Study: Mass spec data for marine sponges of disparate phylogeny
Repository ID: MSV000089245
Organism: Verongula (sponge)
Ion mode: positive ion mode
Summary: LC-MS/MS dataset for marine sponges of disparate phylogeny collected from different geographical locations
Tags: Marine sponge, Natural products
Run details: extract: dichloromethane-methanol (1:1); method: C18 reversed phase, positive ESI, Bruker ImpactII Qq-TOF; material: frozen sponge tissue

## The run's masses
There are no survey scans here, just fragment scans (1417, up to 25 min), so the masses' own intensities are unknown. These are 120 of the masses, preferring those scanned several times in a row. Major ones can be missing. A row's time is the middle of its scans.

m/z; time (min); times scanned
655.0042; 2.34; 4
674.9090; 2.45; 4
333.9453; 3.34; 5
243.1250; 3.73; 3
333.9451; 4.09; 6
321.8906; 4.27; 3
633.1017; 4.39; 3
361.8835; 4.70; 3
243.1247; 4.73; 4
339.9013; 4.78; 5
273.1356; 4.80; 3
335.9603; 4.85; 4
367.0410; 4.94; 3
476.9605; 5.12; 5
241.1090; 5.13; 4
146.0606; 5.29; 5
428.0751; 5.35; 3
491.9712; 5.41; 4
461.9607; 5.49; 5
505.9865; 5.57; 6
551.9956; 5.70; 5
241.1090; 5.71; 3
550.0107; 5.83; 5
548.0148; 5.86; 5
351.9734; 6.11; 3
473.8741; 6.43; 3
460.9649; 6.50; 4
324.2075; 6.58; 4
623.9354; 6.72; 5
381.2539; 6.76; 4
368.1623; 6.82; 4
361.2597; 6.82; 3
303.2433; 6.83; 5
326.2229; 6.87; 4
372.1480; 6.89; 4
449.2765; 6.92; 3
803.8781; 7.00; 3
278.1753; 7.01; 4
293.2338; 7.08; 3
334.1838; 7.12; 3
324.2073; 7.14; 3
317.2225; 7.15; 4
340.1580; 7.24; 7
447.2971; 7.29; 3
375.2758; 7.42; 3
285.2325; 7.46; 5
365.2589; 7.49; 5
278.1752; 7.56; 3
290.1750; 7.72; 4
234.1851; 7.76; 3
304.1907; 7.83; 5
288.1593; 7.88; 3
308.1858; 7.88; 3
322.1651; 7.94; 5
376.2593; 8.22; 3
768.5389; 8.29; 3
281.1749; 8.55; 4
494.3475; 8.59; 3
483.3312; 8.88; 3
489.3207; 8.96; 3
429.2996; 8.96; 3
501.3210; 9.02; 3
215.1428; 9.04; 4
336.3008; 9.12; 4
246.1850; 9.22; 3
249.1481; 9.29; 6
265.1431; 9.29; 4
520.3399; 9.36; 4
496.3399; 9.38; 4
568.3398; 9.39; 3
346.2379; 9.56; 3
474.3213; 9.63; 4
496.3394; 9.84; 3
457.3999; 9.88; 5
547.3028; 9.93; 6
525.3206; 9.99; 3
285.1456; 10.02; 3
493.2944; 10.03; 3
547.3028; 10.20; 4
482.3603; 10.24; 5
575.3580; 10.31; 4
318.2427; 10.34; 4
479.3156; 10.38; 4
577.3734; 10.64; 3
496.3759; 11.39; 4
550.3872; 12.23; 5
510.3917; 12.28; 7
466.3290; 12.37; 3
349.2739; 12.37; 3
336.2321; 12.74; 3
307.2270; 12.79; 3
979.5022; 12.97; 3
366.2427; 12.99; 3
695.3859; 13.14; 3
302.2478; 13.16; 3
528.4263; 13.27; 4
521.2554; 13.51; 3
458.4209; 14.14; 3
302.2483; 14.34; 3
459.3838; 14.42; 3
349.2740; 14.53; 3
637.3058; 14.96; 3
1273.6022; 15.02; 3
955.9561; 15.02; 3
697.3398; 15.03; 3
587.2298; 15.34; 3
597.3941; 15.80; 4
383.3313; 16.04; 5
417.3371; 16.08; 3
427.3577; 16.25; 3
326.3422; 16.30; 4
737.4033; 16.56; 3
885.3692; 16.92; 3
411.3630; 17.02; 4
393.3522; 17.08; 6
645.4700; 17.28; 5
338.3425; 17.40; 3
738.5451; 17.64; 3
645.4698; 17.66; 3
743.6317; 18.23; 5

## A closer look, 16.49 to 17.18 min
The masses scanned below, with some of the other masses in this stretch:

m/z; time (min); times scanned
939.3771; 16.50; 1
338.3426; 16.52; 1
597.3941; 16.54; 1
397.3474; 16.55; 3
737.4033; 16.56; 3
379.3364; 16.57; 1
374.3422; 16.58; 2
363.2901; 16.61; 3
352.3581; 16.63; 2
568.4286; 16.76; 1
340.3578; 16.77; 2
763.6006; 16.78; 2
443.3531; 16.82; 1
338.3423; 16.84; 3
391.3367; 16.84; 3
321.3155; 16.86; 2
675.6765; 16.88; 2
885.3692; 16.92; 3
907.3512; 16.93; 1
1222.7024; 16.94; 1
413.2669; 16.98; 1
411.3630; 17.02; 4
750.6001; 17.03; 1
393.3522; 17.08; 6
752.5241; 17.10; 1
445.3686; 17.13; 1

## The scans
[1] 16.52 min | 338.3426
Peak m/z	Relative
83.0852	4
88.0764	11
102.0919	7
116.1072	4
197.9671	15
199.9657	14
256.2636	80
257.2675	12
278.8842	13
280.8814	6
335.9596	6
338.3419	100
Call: Composition C22H44NO+; not identified further. A better scan would help confirm this. Confidence 0.92.
Possible structures for C22H43NO [M+H]+ (probability): N-cyclohexylhexadecanamide, CCCCCCCCCCCCCCCC(=O)NC1CCCCC1 (0.09); other (0.91)
Peaks: 338.3419 C22H44NO+ precursor; 256.2636 C16H34NO+ (loss of C6H10); 116.1072 C6H14NO+; 102.0919 C5H12NO+; 88.0764 C4H10NO+; 83.0852 C6H11+

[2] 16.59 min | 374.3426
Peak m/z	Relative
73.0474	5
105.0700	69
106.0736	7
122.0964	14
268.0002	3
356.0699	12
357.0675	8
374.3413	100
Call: Ranked ion formulas (unconfirmed): C25H44NO+, score 0.53. If right, neutral C25H43NO, [M+H]+. Assuming C25H44NO+: fragments: 122.0964 C8H12N+, 105.0700 C8H9+. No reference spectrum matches.

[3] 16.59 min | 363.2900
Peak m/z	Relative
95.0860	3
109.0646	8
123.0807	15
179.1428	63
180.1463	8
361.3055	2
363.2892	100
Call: Tentatively methyl 11-(3,4-dimethyl-5-pentylfuran-2-yl)undec-10-enoate, CCCCCc1oc(C=CCCCCCCCCC(=O)OC)c(C)c1C or a related isomer (C23H38O3, [M+H]+). Confidence 0.50.
Possible structures for C23H38O3 [M+H]+ (probability): methyl 11-(3,4-dimethyl-5-pentylfuran-2-yl)undec-10-enoate, CCCCCc1oc(C=CCCCCCCCCC(=O)OC)c(C)c1C (0.45); other (0.55)
Peaks: 363.2892 C23H39O3+ precursor; 179.1428 C12H19O+; 123.0807 C8H11O+; 109.0646 C7H9O+; 95.0860 C7H11+

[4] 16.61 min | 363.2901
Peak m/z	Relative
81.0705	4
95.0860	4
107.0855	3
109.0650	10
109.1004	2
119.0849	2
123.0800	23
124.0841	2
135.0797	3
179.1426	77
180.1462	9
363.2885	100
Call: Tentatively methyl 11-(3,4-dimethyl-5-pentylfuran-2-yl)undec-10-enoate, CCCCCc1oc(C=CCCCCCCCCC(=O)OC)c(C)c1C or a related isomer (C23H38O3, [M+H]+). Confidence 0.52.
Possible structures for C23H38O3 [M+H]+ (probability): methyl 11-(3,4-dimethyl-5-pentylfuran-2-yl)undec-10-enoate, CCCCCc1oc(C=CCCCCCCCCC(=O)OC)c(C)c1C (0.45); other (0.55)
Peaks: 363.2885 C23H39O3+ precursor; 179.1426 C12H19O+; 123.0800 C8H11O+; 109.0650 C7H9O+; 95.0860 C7H11+; 81.0705 C6H9+

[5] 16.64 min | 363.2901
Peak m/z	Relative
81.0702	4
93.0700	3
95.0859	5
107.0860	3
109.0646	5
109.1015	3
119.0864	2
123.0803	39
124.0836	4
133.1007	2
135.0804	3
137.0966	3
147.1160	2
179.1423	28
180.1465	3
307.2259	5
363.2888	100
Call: Tentatively methyl 11-(3,4-dimethyl-5-pentylfuran-2-yl)undec-10-enoate, CCCCCc1oc(C=CCCCCCCCCC(=O)OC)c(C)c1C or a related isomer (C23H38O3, [M+H]+). Confidence 0.52.
Possible structures for C23H38O3 [M+H]+ (probability): methyl 11-(3,4-dimethyl-5-pentylfuran-2-yl)undec-10-enoate, CCCCCc1oc(C=CCCCCCCCCC(=O)OC)c(C)c1C (0.45); other (0.55)
Peaks: 363.2888 C23H39O3+ precursor; 307.2259 C19H31O3+ (loss of C4H8); 179.1423 C12H19O+; 147.1160 C11H15+; 137.0966 C9H13O+; 135.0804 C9H11O+; 133.1007 C10H13+; 123.0803 C8H11O+; 119.0864 C9H11+; 109.1015 C8H13+; 109.0646 C7H9O+; 107.0860 C8H11+; 95.0859 C7H11+; 93.0700 C7H9+; 81.0702 C6H9+

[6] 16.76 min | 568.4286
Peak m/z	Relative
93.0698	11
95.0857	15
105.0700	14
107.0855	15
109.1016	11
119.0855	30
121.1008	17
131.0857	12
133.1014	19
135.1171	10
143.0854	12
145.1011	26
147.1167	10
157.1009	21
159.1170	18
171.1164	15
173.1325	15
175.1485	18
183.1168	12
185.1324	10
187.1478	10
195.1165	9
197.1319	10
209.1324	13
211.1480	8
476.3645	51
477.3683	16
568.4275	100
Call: By mass alone: 173.1325 C13H17+, 171.1164 C13H15+, 159.1170 C12H15+, 157.1009 C12H13+, 147.1167 C11H15+, 145.1011 C11H13+, 143.0854 C11H11+, 135.1171 C10H15+, 133.1014 C10H13+, 131.0857 C10H11+, 121.1008 C9H13+, 119.0855 C9H11+, 109.1016 C8H13+, 107.0855 C8H11+, 105.0700 C8H9+, 95.0857 C7H11+, 93.0698 C7H9+. Ranked ion formulas (unconfirmed): C36H59NO2P+, score 0.12. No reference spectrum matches.

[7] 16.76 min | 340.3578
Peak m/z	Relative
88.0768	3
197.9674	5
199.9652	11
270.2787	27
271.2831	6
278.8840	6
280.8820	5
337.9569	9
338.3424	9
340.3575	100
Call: Likely formula C22H45NO ([M+H]+, ion C22H46NO+).

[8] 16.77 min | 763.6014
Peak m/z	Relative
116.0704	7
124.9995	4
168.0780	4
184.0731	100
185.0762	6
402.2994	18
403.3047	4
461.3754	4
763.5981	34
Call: Probably PC 34:0, C42H84NO8P, as [M+H]+. The selected precursor is its M+1 isotope peak. Confidence 0.77.

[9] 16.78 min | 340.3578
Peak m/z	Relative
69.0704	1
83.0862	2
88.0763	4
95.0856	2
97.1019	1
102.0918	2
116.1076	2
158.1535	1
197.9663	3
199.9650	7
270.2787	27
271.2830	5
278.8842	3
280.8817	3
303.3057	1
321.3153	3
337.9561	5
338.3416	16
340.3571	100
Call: Likely formula C22H45NO ([M+H]+, ion C22H46NO+).

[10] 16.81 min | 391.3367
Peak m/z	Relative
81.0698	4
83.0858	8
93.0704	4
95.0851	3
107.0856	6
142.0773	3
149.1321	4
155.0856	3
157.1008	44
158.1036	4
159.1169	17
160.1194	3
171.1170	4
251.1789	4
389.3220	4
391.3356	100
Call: Ranked ion formulas (unconfirmed): C29H43+, score 0.79. Assuming C29H43+: peaks explained: 251.1789 C19H23+, 171.1170 C13H15+, 159.1169 C12H15+, 157.1008 C12H13+, 155.0856 C12H11+, 149.1321 C11H17+, 107.0856 C8H11+, 95.0851 C7H11+, 93.0704 C7H9+, 83.0858 C6H11+, 81.0698 C6H9+. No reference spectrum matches.

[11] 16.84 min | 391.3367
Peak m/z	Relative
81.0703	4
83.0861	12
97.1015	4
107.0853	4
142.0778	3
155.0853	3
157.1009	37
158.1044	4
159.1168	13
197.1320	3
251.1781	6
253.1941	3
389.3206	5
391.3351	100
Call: By mass alone: 159.1168 C12H15+, 157.1009 C12H13+, 155.0853 C12H11+, 107.0853 C8H11+, 97.1015 C7H13+, 81.0703 C6H9+. No formula scored well. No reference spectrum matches.

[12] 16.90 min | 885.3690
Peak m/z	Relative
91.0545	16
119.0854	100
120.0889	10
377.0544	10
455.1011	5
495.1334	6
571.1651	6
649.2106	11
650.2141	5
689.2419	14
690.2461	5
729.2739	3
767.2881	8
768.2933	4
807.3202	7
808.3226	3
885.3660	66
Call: [M+H]+ of C53H58O8P2; best candidate, uncertain: CC(C)(c1ccccc1)c1ccc(OP2(=O)OCC3(CO2)COP(=O)(Oc2ccc(C(C)(C)c4ccccc4)cc2C(C)(C)c2ccccc2)OC3)c(C(C)(C)c2ccccc2)c1. A better scan would help confirm this. Confidence 0.52.
Possible structures for C53H58O8P2 [M+H]+ (probability): CC(C)(c1ccccc1)c1ccc(OP2(=O)OCC3(CO2)COP(=O)(Oc2ccc(C(C)(C)c4ccccc4)cc2C(C)(C)c2ccccc2)OC3)c(C(C)(C)c2ccccc2)c1 (0.52); other (0.48)
Peaks: 885.3660 C53H59O8P2+ precursor; 807.3202 C47H53O8P2+ (loss of C6H6); 767.2881 C44H49O8P2+; 689.2419 C38H43O8P2+; 649.2106 C35H39O8P2+; 495.1334 C23H29O8P2+; 455.1011 C20H25O8P2+; 377.0544 C14H19O8P2+; 119.0854 C9H11+; 91.0545 C7H7+

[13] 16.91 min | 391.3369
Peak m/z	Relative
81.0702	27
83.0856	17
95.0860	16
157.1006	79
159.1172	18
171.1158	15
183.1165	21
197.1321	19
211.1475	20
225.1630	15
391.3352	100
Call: Tentative composition C29H43+. This ion alone may not settle the call. Confidence 0.60.
Peaks: 391.3352 C29H43+ precursor; 225.1630 C17H21+; 211.1475 C16H19+; 197.1321 C15H17+; 183.1165 C14H15+; 171.1158 C13H15+; 159.1172 C12H15+; 157.1006 C12H13+; 95.0860 C7H11+; 83.0856 C6H11+; 81.0702 C6H9+

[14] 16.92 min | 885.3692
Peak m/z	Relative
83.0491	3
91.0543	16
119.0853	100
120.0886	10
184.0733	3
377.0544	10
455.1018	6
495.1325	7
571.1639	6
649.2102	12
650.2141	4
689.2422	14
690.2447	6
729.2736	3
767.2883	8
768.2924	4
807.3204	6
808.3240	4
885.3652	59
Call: [M+H]+ of C53H58O8P2; best candidate, uncertain: CC(C)(c1ccccc1)c1ccc(OP2(=O)OCC3(CO2)COP(=O)(Oc2ccc(C(C)(C)c4ccccc4)cc2C(C)(C)c2ccccc2)OC3)c(C(C)(C)c2ccccc2)c1. A better scan would help confirm this. Confidence 0.52.
Possible structures for C53H58O8P2 [M+H]+ (probability): CC(C)(c1ccccc1)c1ccc(OP2(=O)OCC3(CO2)COP(=O)(Oc2ccc(C(C)(C)c4ccccc4)cc2C(C)(C)c2ccccc2)OC3)c(C(C)(C)c2ccccc2)c1 (0.52); other (0.48)
Peaks: 885.3652 C53H59O8P2+ precursor; 807.3204 C47H53O8P2+ (loss of C6H6); 767.2883 C44H49O8P2+; 689.2422 C38H43O8P2+; 649.2102 C35H39O8P2+; 571.1639 C29H33O8P2+; 495.1325 C23H29O8P2+; 455.1018 C20H25O8P2+; 377.0544 C14H19O8P2+; 119.0853 C9H11+; 91.0543 C7H7+

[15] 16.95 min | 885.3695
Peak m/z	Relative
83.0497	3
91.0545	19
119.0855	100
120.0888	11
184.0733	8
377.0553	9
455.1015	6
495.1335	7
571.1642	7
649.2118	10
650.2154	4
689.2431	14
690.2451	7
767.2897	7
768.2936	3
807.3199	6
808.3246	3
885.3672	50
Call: [M+H]+ of C53H58O8P2; best candidate, uncertain: CC(C)(c1ccccc1)c1ccc(OP2(=O)OCC3(CO2)COP(=O)(Oc2ccc(C(C)(C)c4ccccc4)cc2C(C)(C)c2ccccc2)OC3)c(C(C)(C)c2ccccc2)c1. A better scan would help confirm this. Confidence 0.52.
Possible structures for C53H58O8P2 [M+H]+ (probability): CC(C)(c1ccccc1)c1ccc(OP2(=O)OCC3(CO2)COP(=O)(Oc2ccc(C(C)(C)c4ccccc4)cc2C(C)(C)c2ccccc2)OC3)c(C(C)(C)c2ccccc2)c1 (0.52); other (0.48)
Peaks: 885.3672 C53H59O8P2+ precursor; 807.3199 C47H53O8P2+ (loss of C6H6); 571.1642 C29H33O8P2+; 495.1335 C23H29O8P2+; 455.1015 C20H25O8P2+; 377.0553 C14H19O8P2+; 119.0855 C9H11+; 91.0545 C7H7+

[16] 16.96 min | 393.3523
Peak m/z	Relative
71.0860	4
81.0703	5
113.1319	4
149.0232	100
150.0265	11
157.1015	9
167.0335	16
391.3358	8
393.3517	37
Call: Tentative composition C29H45+. A better scan would help confirm this. Some main peaks are unassigned, so the spectrum may be mixed.

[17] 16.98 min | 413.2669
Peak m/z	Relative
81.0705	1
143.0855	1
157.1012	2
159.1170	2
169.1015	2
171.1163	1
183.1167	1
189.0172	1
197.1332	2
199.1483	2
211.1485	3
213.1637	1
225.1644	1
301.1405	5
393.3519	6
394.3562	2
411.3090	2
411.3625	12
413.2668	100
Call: Tentative composition C24H38NaO4+. Confidence 0.69.
Possible structures for C24H38O4 [M+Na]+ (probability): Diisooctyl phthalate, CC(C)CCCCCOC(=O)c1ccccc1C(=O)OCCCCCC(C)C (0.07); Dioctyl Phthalate, CCCCCCCCOC(=O)c1ccccc1C(=O)OCCCCCCCC (0.03); other (0.90)
Peaks: 413.2668 C24H38NaO4+ precursor; 301.1405 C16H22NaO4+; 225.1644 C17H21+; 213.1637 C16H21+; 211.1485 C16H19+; 199.1483 C15H19+; 197.1332 C15H17+; 183.1167 C14H15+; 171.1163 C13H15+; 169.1015 C13H13+; 159.1170 C12H15+; 157.1012 C12H13+; 143.0855 C11H11+; 81.0705 C6H9+

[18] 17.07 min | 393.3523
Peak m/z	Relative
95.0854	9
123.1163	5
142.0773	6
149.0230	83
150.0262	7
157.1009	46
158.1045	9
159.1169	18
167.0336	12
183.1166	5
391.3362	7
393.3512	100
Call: Tentative composition C29H45+. A better scan would help confirm this.

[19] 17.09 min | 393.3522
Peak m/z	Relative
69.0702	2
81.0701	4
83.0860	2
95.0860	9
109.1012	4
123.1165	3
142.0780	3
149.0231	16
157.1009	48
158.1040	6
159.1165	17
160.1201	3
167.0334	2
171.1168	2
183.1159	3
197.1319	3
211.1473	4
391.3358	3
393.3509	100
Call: Tentative composition C29H45+. A better scan would help confirm this. Confidence 0.86.
Peaks: 393.3509 C29H45+ precursor; 211.1473 C16H19+; 197.1319 C15H17+; 183.1159 C14H15+; 171.1168 C13H15+; 159.1165 C12H15+; 157.1009 C12H13+; 123.1165 C9H15+; 109.1012 C8H13+; 95.0860 C7H11+; 81.0701 C6H9+

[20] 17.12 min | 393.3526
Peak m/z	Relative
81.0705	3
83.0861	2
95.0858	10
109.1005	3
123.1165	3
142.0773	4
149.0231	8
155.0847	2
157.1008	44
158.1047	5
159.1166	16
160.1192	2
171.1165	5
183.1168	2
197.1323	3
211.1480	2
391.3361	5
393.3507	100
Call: Tentative composition C29H45+. This ion alone may not settle the call. Confidence 0.57.
Peaks: 393.3507 C29H45+ precursor; 211.1480 C16H19+; 197.1323 C15H17+; 183.1168 C14H15+; 171.1165 C13H15+; 159.1166 C12H15+; 157.1008 C12H13+; 123.1165 C9H15+; 109.1005 C8H13+; 95.0858 C7H11+; 83.0861 C6H11+; 81.0705 C6H9+

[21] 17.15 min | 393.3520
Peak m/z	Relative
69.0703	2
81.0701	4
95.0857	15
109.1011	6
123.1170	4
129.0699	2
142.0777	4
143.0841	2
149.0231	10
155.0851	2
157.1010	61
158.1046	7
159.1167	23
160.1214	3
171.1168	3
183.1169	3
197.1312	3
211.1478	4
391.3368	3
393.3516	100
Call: Tentative composition C29H45+. This ion alone may not settle the call. Confidence 0.77.
Peaks: 393.3516 C29H45+ precursor; 211.1478 C16H19+; 183.1169 C14H15+; 171.1168 C13H15+; 159.1167 C12H15+; 157.1010 C12H13+; 123.1170 C9H15+; 109.1011 C8H13+; 95.0857 C7H11+; 81.0701 C6H9+

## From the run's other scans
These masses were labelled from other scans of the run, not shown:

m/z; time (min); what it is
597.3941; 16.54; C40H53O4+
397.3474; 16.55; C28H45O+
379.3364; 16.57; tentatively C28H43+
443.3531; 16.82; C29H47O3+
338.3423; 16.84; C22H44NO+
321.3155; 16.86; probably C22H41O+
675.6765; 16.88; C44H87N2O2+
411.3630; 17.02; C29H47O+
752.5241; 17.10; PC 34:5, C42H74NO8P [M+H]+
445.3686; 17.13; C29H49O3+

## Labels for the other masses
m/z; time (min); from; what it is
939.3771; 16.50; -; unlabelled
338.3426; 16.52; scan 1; probably C22H44NO+
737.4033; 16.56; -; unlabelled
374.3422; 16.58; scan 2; unlabelled
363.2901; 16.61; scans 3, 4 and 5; tentatively methyl 11-(3,4-dimethyl-5-pentylfuran-2-yl)undec-10-enoate or an isomer, C23H38O3 [M+H]+
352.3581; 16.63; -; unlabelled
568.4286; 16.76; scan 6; unlabelled
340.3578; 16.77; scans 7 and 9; probably C22H45NO [M+H]+
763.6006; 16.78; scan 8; perhaps an isotope peak of C42H85NO8P+
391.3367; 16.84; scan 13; tentatively C29H43+
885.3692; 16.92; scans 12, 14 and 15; tentatively CC(C)(c1ccccc1)c1ccc(OP2(=O)OCC3(CO2)COP(=O)(Oc2ccc(C(C)(C)c4ccccc4)cc2C(C)(C)c2ccccc2)OC3)c(C(C)(C)c2ccccc2)c1, C53H58O8P2 [M+H]+, usually a lab contaminant
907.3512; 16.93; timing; probably [M+Na]+ of the molecule that gives 885.3692 (C53H58O8P2), usually a lab contaminant
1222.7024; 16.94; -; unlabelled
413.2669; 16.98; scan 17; tentatively C24H38NaO4+
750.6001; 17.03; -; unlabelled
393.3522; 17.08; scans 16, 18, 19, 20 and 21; tentatively C29H45+ (the spectrum may be mixed)

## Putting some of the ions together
- At 16.92 min, 2 masses probably come from one molecule, tentatively CC(C)(c1ccccc1)c1ccc(OP2(=O)OCC3(CO2)COP(=O)(Oc2ccc(C(C)(C)c4ccccc4)cc2C(C)(C)c2ccccc2)OC3)c(C(C)(C)c2ccccc2)c1 (C53H58O8P2), usually a lab contaminant: 885.3692 [M+H]+ and 907.3512 [M+Na]+.